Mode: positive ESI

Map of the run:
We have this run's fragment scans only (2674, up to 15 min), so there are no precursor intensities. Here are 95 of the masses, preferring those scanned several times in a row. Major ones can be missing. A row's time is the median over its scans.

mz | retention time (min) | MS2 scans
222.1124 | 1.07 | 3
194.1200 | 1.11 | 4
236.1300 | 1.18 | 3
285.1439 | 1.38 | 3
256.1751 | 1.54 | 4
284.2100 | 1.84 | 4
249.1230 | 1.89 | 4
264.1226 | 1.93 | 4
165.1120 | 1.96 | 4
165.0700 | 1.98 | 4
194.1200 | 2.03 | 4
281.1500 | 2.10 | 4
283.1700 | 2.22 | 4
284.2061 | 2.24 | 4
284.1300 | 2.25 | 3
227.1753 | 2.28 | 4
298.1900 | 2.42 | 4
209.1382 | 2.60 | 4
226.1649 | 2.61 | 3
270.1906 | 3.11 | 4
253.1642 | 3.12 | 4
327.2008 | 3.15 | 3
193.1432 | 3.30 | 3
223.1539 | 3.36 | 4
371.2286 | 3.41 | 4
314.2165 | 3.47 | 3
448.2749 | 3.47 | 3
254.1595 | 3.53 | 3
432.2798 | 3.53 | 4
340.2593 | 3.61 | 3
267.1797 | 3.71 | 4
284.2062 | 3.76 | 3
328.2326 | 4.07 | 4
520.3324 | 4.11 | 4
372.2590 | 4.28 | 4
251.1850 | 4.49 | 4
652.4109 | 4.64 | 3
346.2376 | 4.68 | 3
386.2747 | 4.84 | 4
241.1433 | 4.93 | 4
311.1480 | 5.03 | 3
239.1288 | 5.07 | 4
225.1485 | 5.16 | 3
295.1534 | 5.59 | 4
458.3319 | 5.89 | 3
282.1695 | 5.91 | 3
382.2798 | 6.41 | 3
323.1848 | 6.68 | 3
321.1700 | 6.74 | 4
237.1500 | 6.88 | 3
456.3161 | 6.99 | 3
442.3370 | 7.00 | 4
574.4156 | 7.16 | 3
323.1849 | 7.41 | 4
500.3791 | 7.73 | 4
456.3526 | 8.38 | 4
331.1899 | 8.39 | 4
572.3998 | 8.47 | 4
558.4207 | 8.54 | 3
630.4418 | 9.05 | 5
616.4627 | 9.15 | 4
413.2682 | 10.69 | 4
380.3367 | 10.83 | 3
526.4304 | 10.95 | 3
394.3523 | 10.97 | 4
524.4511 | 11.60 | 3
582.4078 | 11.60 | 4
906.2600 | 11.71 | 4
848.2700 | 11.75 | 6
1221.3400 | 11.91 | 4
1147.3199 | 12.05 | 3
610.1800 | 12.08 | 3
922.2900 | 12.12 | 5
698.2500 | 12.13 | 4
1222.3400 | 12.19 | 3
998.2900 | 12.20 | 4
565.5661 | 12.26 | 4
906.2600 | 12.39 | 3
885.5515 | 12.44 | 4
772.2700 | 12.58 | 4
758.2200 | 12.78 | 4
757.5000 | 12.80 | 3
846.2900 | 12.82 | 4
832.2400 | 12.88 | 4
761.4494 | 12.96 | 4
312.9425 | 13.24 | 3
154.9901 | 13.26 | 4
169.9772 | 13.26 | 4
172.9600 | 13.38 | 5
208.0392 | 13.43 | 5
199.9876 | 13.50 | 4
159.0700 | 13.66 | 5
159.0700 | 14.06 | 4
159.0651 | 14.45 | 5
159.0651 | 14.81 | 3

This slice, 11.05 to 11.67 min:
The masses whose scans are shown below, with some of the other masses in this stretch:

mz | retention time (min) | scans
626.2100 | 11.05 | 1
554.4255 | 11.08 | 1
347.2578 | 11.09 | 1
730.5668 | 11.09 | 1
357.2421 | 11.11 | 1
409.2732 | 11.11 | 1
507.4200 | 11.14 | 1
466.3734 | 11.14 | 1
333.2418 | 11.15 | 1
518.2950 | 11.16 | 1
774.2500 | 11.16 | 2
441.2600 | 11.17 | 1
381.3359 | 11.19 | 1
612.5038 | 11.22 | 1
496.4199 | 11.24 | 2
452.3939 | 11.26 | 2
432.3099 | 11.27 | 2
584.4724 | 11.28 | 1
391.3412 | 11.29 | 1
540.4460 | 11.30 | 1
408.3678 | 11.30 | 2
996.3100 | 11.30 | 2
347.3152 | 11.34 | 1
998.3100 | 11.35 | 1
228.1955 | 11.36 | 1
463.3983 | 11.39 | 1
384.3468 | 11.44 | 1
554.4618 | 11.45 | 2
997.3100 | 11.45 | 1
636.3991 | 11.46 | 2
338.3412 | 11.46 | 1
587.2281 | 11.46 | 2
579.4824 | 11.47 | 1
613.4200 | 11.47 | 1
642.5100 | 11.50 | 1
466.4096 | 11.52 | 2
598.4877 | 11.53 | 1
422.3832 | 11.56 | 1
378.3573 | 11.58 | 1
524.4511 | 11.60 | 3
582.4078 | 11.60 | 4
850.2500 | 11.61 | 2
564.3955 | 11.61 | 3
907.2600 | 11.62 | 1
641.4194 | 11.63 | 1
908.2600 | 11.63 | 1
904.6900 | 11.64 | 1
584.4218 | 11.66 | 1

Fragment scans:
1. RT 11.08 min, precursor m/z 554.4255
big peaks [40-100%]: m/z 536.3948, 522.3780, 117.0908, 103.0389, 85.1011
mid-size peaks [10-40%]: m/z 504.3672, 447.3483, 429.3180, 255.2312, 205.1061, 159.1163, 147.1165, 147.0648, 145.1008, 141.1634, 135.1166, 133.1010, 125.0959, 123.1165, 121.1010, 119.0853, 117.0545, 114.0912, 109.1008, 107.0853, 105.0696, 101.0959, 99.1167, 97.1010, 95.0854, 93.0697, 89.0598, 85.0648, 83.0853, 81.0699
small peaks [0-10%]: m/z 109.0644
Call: Likely formula C28H56O9 ([M+NH4]+, ion C28H60NO9+). Estimated probability 0.79.
Assigned peaks: 81.0699 C6H9+ | 83.0853 C6H11+ | 85.0648 C5H9O+ | 85.1011 C6H13+ | 89.0598 C4H9O2+ | 93.0697 C7H9+ | 95.0854 C7H11+ | 97.1010 C7H13+ | 99.1167 C7H15+ | 101.0959 C6H13O+ | 103.0389 C4H7O3+ | 105.0696 C8H9+ | 107.0853 C8H11+ | 109.0644 C7H9O+ | 109.1008 C8H13+ | 117.0545 C5H9O3+ | 117.0908 C6H13O2+ | 119.0853 C9H11+ | 123.1165 C9H15+ | 125.0959 C8H13O+ | 135.1166 C10H15+ | 141.1634 C10H21+ | 147.0648 C6H11O4+ | 147.1165 C11H15+ | 205.1061 C9H17O5+ | 255.2312 C16H31O2+

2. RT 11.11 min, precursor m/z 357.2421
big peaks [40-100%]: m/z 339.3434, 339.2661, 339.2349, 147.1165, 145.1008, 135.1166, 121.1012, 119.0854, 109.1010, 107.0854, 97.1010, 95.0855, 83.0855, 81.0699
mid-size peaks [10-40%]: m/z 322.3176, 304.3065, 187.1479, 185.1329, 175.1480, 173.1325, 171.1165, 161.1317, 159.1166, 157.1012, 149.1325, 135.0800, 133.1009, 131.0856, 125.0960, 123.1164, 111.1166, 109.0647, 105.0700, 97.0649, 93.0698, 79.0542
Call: Ion formula C23H33O3+; adduct and structure open. Estimated probability 1.00.
Assigned peaks: 79.0542 C6H7+ | 81.0699 C6H9+ | 83.0855 C6H11+ | 93.0698 C7H9+ | 95.0855 C7H11+ | 97.0649 C6H9O+ | 97.1010 C7H13+ | 105.0700 C8H9+ | 107.0854 C8H11+ | 109.0647 C7H9O+ | 109.1010 C8H13+ | 111.1166 C8H15+ | 119.0854 C9H11+ | 123.1164 C9H15+ | 125.0960 C8H13O+ | 131.0856 C10H11+ | 135.0800 C9H11O+ | 135.1166 C10H15+ | 147.1165 C11H15+ | 149.1325 C11H17+ | 157.1012 C12H13+ | 161.1317 C12H17+ (C11H16O3 lost) | 171.1165 C13H15+ (C10H18O3 lost) | 173.1325 C13H17+ (C10H16O3 lost) | 175.1480 C13H19+ (C10H14O3 lost) | 185.1329 C14H17+ (C9H16O3 lost) | 187.1479 C14H19+ (C9H14O3 lost)

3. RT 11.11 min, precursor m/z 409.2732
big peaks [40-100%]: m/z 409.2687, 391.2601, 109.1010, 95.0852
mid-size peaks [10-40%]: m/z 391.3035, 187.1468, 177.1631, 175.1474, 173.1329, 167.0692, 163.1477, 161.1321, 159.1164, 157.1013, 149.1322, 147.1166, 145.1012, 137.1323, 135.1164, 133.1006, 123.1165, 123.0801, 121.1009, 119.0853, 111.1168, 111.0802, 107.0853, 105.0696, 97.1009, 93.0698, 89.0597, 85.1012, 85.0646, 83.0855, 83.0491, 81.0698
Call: By mass alone: 163.1477 C12H19+, 161.1321 C12H17+, 157.1013 C12H13+, 149.1322 C11H17+, 147.1166 C11H15+, 137.1323 C10H17+, 135.1164 C10H15+, 123.1165 C9H15+, 123.0801 C8H11O+, 119.0853 C9H11+, 111.1168 C8H15+, 111.0802 C7H11O+, 109.1010 C8H13+, 107.0853 C8H11+, 105.0696 C8H9+, 97.1009 C7H13+, 95.0852 C7H11+, 93.0698 C7H9+, 89.0597 C4H9O2+, 85.1012 C6H13+, 85.0646 C5H9O+, 83.0855 C6H11+, 83.0491 C5H7O+, 81.0698 C6H9+.

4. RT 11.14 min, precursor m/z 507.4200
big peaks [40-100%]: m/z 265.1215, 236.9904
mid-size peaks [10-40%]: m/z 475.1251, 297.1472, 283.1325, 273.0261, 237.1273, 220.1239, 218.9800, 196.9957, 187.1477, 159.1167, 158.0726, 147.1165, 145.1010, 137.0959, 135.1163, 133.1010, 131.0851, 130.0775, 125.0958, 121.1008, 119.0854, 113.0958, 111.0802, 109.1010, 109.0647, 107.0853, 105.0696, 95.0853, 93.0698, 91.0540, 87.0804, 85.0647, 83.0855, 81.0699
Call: By mass alone: 147.1165 C11H15+, 137.0959 C9H13O+, 135.1163 C10H15+, 131.0851 C10H11+, 125.0958 C8H13O+, 119.0854 C9H11+, 113.0958 C7H13O+, 111.0802 C7H11O+, 109.1010 C8H13+, 109.0647 C7H9O+, 107.0853 C8H11+, 105.0696 C8H9+, 95.0853 C7H11+, 93.0698 C7H9+, 91.0540 C7H7+, 87.0804 C5H11O+, 85.0647 C5H9O+, 83.0855 C6H11+, 81.0699 C6H9+.

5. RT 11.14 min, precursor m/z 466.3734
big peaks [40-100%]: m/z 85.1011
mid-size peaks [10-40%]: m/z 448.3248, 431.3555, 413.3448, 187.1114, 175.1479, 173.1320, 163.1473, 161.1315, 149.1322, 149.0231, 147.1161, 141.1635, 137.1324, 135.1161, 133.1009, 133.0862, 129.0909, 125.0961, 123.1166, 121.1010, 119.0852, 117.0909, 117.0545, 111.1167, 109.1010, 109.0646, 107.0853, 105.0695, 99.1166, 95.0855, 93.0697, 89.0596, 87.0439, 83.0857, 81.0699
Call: Likely formula C24H48O7 ([M+NH4]+, ion C24H52NO7+). This scan alone may not settle the call. Estimated probability 0.82.
Possible structures for C24H48O7 [M+NH4]+ (probability): 0.29 CCCCCCCCCCCCOCCOCCOCCOCCOCCOC(C)=O | 0.10 CCCCCCCCCCCCCCOCCOCCOCCOCCOCC(=O)O | 0.61 none of these
Assigned peaks: 81.0699 C6H9+ | 83.0857 C6H11+ | 85.1011 C6H13+ | 87.0439 C4H7O2+ | 93.0697 C7H9+ | 95.0855 C7H11+ | 99.1166 C7H15+ | 105.0695 C8H9+ | 107.0853 C8H11+ | 109.0646 C7H9O+ | 109.1010 C8H13+ | 111.1167 C8H15+ | 117.0545 C5H9O3+ | 117.0909 C6H13O2+ | 119.0852 C9H11+ | 123.1166 C9H15+ | 125.0961 C8H13O+ | 129.0909 C7H13O2+ | 135.1161 C10H15+ | 137.1324 C10H17+ | 141.1635 C10H21+ | 147.1161 C11H15+ | 149.1322 C11H17+ | 161.1315 C12H17+ | 163.1473 C12H19+ | 173.1320 C13H17+ | 175.1479 C13H19+ | 187.1114 C13H15O+

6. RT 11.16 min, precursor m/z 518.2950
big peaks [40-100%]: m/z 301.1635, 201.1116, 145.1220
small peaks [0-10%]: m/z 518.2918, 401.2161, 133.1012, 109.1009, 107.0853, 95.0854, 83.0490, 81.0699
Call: Tentative composition C25H44NO10+. Estimated probability 0.65.
Possible structures for C25H40O10 [M+NH4]+ (probability): 0.16 CC(C)C1OC(=O)C(C(C)C)OC(=O)C(C(C)C)OC(=O)C(C(C)C)OC(=O)C(C(C)C)OC1=O (in silico) | 0.84 none of these
Assigned peaks: 81.0699 C6H9+ | 83.0490 C5H7O+ | 95.0854 C7H11+ | 107.0853 C8H11+ | 109.1009 C8H13+ | 145.1220 C8H17O2+ | 201.1116 C10H17O4+ | 301.1635 C15H25O6+ | 401.2161 C20H33O8+ (C5H11NO2 lost) | 518.2918 C25H44NO10+ (precursor)

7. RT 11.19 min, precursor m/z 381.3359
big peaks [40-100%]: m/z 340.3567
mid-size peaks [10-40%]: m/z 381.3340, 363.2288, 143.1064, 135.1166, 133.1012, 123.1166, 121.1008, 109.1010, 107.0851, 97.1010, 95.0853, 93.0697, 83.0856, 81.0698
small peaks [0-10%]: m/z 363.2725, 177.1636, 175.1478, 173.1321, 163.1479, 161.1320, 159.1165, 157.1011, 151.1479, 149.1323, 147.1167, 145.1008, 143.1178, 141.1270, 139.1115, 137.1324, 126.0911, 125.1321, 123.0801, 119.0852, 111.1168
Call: Tentative composition C24H45O3+. Estimated probability 0.87.
Assigned peaks: 81.0698 C6H9+ | 83.0856 C6H11+ | 93.0697 C7H9+ | 95.0853 C7H11+ | 97.1010 C7H13+ | 107.0851 C8H11+ | 109.1010 C8H13+ | 111.1168 C8H15+ | 119.0852 C9H11+ | 123.0801 C8H11O+ | 123.1166 C9H15+ | 125.1321 C9H17+ | 135.1166 C10H15+ | 137.1324 C10H17+ | 139.1115 C9H15O+ | 141.1270 C9H17O+ | 143.1064 C8H15O2+ | 147.1167 C11H15+ | 149.1323 C11H17+ | 151.1479 C11H19+ | 157.1011 C12H13+ | 161.1320 C12H17+ | 163.1479 C12H19+ | 173.1321 C13H17+ | 175.1478 C13H19+ | 177.1636 C13H21+ | 381.3340 C24H45O3+ (precursor)

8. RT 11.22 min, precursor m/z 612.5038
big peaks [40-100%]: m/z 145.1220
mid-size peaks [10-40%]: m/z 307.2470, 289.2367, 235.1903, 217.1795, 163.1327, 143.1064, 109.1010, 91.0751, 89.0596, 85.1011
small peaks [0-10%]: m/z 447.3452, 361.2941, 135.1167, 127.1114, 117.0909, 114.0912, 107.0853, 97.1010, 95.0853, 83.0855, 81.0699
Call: Likely formula C32H66O9 ([M+NH4]+, ion C32H70NO9+). Estimated probability 0.78.
Possible structures for C32H66O9 [M+NH4]+ (probability): 0.10 CCC(O)COC(CC)COC(CC)COC(CC)COC(CC)COC(CC)COC(CC)COC(CC)CO | 0.07 OCCCCOCCCCOCCCCOCCCCOCCCCOCCCCOCCCCOCCCCO | 0.83 none of these
Assigned peaks: 81.0699 C6H9+ | 83.0855 C6H11+ | 85.1011 C6H13+ | 91.0751 C4H11O2+ | 95.0853 C7H11+ | 97.1010 C7H13+ | 107.0853 C8H11+ | 109.1010 C8H13+ | 117.0909 C6H13O2+ | 127.1114 C8H15O+ | 135.1167 C10H15+ | 143.1064 C8H15O2+ | 145.1220 C8H17O2+ | 163.1327 C8H19O3+ | 217.1795 C12H25O3+ | 235.1903 C12H27O4+ | 289.2367 C16H33O4+ | 307.2470 C16H35O5+

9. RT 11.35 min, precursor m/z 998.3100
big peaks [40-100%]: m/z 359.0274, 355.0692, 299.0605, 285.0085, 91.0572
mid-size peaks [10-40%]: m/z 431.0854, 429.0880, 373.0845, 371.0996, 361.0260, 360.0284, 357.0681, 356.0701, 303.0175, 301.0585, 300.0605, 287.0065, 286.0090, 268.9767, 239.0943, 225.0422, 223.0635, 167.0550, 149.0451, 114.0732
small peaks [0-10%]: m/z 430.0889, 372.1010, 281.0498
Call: Reads as siloxane background ion. Estimated probability 0.95.

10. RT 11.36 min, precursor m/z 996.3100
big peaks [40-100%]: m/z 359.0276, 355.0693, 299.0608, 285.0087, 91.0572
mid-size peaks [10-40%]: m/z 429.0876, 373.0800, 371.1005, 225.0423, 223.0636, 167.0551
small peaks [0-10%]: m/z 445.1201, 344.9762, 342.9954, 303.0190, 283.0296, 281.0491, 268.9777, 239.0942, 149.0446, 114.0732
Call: Reads as siloxane background ion. Estimated probability 0.95.

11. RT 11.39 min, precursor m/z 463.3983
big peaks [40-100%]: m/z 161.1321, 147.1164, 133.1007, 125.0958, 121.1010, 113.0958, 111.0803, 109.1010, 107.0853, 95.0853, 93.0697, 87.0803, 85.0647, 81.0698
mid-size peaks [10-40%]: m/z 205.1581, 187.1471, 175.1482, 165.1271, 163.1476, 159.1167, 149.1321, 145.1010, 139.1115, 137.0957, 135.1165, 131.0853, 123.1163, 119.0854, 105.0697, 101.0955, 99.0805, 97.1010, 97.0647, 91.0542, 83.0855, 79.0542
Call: Formula candidates: C26H55O6+, score 0.69. The first would be C26H54O6 as [M+H]+. Under C26H55O6+: fragments: 205.1581 C14H21O+, 187.1471 C14H19+, 175.1482 C13H19+, 165.1271 C11H17O+, 163.1476 C12H19+, 161.1321 C12H17+, 149.1321 C11H17+, 147.1164 C11H15+, 139.1115 C9H15O+, 137.0957 C9H13O+, 135.1165 C10H15+, 131.0853 C10H11+, 125.0958 C8H13O+, 123.1163 C9H15+, 119.0854 C9H11+, 113.0958 C7H13O+, 111.0803 C7H11O+, 109.1010 C8H13+, 107.0853 C8H11+, 105.0697 C8H9+, 101.0955 C6H13O+, 99.0805 C6H11O+, 97.1010 C7H13+, 97.0647 C6H9O+, 95.0853 C7H11+, 93.0697 C7H9+, 91.0542 C7H7+, 87.0803 C5H11O+, 85.0647 C5H9O+, 83.0855 C6H11+, 81.0698 C6H9+, 79.0542 C6H7+.

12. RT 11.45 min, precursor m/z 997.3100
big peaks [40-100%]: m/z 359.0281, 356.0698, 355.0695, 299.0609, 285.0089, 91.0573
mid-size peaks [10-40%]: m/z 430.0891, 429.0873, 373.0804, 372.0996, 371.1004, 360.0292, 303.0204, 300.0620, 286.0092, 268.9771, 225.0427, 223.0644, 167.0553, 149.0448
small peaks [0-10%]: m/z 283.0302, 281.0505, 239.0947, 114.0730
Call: Reads as siloxane background ion. Estimated probability 0.95.

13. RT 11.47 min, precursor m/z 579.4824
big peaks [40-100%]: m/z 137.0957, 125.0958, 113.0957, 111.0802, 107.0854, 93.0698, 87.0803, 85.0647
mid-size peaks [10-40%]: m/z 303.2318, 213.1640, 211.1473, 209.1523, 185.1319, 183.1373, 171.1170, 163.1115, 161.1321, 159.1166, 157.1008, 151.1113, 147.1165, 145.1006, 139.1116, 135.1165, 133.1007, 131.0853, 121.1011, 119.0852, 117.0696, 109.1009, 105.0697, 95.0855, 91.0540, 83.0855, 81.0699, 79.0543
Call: Formula candidates: C32H67O8+, score 0.72. The first would be C32H66O8 as [M+H]+. Under C32H67O8+: assigned ions: 303.2318 C20H31O2+, 213.1640 C16H21+, 211.1473 C16H19+, 185.1319 C14H17+, 183.1373 C11H19O2+, 171.1170 C13H15+, 163.1115 C11H15O+, 161.1321 C12H17+, 157.1008 C12H13+, 151.1113 C10H15O+, 147.1165 C11H15+, 139.1116 C9H15O+, 137.0957 C9H13O+, 135.1165 C10H15+, 131.0853 C10H11+, 125.0958 C8H13O+, 119.0852 C9H11+, 117.0696 C9H9+, 113.0957 C7H13O+, 111.0802 C7H11O+, 109.1009 C8H13+, 107.0854 C8H11+, 105.0697 C8H9+, 95.0855 C7H11+, 93.0698 C7H9+, 91.0540 C7H7+, 87.0803 C5H11O+, 85.0647 C5H9O+, 83.0855 C6H11+, 81.0699 C6H9+, 79.0543 C6H7+.

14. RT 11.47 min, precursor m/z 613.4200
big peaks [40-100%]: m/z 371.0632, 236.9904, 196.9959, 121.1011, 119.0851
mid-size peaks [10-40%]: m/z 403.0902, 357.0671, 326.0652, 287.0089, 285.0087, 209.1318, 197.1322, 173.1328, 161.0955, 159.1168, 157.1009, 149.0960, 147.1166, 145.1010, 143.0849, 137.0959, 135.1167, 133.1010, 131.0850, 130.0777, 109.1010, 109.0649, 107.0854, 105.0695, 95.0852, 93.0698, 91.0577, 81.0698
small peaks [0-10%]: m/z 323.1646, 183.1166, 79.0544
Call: By mass alone: 161.0955 C11H13O+, 157.1009 C12H13+, 149.0960 C10H13O+, 147.1166 C11H15+, 143.0849 C11H11+, 137.0959 C9H13O+, 135.1167 C10H15+, 131.0850 C10H11+, 119.0851 C9H11+, 109.1010 C8H13+, 109.0649 C7H9O+, 107.0854 C8H11+, 105.0695 C8H9+, 95.0852 C7H11+, 93.0698 C7H9+, 81.0698 C6H9+, 79.0544 C6H7+.

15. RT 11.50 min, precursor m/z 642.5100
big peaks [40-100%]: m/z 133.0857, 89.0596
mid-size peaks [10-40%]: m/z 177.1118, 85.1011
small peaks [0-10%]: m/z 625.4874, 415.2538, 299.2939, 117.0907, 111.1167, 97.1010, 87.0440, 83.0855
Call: By mass alone: 117.0907 C6H13O2+, 97.1010 C7H13+, 89.0596 C4H9O2+, 87.0440 C4H7O2+, 85.1011 C6H13+.

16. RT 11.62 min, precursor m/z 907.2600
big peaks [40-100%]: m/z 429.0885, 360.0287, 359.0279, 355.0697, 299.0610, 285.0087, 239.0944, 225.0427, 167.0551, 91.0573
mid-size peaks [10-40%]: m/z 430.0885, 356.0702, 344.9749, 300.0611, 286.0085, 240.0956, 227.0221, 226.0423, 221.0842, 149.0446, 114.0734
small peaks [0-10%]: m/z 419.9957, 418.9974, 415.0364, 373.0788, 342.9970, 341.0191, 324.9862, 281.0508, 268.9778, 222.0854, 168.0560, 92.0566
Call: Reads as siloxane background ion. Estimated probability 0.95.

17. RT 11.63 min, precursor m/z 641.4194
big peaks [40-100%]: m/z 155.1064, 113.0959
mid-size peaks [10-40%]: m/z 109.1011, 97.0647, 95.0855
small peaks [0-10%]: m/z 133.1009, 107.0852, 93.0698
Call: [M+H]+ of C42H56O5; best candidate, uncertain: Crassostreaxanthin A acetate, CC(=O)CC1CC(C)C(C)(CC(=O)C(C)=CC=CC(C)=CC=CC=C(C)C=CC=C(C)C#CC2=C(C)CC(OC(C)=O)CC2(C)C)O1. Estimated probability 0.65.
Possible structures for C42H56O5 [M+H]+ (probability): 0.65 Crassostreaxanthin A acetate, CC(=O)CC1CC(C)C(C)(CC(=O)C(C)=CC=CC(C)=CC=CC=C(C)C=CC=C(C)C#CC2=C(C)CC(OC(C)=O)CC2(C)C)O1 | 0.35 none of these
Assigned peaks: 93.0698 C7H9+ | 95.0855 C7H11+ | 97.0647 C6H9O+ | 107.0852 C8H11+ | 109.1011 C8H13+ | 113.0959 C7H13O+ | 155.1064 C9H15O2+

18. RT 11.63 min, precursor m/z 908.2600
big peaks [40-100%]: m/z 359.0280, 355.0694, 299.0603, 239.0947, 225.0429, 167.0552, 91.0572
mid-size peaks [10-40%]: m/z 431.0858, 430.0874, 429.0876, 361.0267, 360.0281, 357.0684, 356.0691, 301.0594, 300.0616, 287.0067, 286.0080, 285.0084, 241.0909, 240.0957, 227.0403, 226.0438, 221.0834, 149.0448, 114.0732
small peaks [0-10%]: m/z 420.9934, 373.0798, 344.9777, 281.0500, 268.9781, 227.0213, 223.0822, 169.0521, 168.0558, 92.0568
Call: Reads as siloxane background ion. Estimated probability 0.95.

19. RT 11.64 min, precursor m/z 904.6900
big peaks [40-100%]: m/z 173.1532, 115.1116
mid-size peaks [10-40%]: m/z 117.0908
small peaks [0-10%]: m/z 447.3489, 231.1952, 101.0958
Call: Tentative composition C46H98NO15+. Estimated probability 0.66.
Possible structures for C46H94O15 [M+NH4]+ (probability): 0.43 CCCCOCC(C)OCC(C)OCC(C)OCC(C)OCC(C)OCC(C)OCC(C)OCC(C)OCC(C)OCC(C)OCC(C)OCC(C)OCC(C)OCC(C)O | 0.09 CCCCOC(C)COC(C)COC(C)COC(C)COC(C)COC(C)COC(C)COC(C)COC(C)COC(C)COC(C)COC(C)COC(C)COC(C)CO | 0.48 none of these
Assigned peaks: 101.0958 C6H13O+ | 115.1116 C7H15O+ | 117.0908 C6H13O2+ | 173.1532 C10H21O2+ | 231.1952 C13H27O3+

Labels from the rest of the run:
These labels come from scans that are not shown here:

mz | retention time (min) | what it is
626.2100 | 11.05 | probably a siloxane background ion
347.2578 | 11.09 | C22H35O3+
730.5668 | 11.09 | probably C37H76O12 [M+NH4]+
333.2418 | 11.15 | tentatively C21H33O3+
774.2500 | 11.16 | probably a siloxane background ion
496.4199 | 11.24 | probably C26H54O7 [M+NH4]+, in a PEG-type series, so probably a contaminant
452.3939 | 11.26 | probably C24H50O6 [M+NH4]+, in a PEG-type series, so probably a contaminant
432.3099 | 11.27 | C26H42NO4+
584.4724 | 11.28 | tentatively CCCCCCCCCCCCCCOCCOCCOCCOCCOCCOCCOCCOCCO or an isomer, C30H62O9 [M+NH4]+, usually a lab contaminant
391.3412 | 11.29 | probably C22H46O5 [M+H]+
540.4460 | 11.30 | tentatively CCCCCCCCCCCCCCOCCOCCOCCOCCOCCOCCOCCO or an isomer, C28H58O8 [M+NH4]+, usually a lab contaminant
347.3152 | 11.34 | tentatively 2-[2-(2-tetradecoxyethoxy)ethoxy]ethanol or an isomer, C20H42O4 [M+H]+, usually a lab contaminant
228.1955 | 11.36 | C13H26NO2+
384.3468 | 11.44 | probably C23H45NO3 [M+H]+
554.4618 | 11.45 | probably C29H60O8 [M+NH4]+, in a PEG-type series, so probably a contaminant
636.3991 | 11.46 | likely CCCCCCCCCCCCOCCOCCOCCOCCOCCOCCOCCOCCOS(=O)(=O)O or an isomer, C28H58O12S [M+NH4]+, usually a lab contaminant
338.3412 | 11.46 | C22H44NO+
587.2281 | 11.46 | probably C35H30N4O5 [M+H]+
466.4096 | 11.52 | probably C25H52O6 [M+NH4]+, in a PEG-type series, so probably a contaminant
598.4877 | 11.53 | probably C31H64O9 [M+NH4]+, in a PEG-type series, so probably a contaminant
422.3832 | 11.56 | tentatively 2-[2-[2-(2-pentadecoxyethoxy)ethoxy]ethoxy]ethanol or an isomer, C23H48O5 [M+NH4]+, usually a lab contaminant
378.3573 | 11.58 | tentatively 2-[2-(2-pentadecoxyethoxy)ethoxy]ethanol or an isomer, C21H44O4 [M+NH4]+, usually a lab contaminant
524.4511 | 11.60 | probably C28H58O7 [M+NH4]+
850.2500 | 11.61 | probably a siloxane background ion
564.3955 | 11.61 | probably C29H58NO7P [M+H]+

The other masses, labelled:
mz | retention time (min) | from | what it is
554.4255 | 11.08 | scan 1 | probably C28H56O9 [M+NH4]+
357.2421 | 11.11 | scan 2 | C23H33O3+
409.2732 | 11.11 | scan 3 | unlabelled
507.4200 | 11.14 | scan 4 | unlabelled
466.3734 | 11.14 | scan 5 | probably C24H48O7 [M+NH4]+
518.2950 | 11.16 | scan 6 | tentatively C25H44NO10+
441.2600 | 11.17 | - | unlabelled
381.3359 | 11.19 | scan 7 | tentatively C24H45O3+
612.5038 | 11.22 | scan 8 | probably C32H66O9 [M+NH4]+
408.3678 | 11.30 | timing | probably [M+NH4]+ of the molecule that gives 391.3412 (C22H46O5)
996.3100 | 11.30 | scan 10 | probably a siloxane background ion
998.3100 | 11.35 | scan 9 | probably a siloxane background ion
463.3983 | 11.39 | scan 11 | unlabelled
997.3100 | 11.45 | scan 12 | probably a siloxane background ion
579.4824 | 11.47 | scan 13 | unlabelled
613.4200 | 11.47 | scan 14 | unlabelled
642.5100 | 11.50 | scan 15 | unlabelled
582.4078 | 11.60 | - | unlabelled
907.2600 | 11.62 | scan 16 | probably a siloxane background ion
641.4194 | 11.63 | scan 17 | tentatively Crassostreaxanthin A acetate, C42H56O5 [M+H]+
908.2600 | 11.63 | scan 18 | probably a siloxane background ion
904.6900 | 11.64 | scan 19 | tentatively C46H98NO15+
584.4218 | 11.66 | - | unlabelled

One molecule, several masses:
- At 11.29 min, 2 masses probably come from one molecule, C22H46O5: 391.3412 [M+H]+ and 408.3678 [M+NH4]+.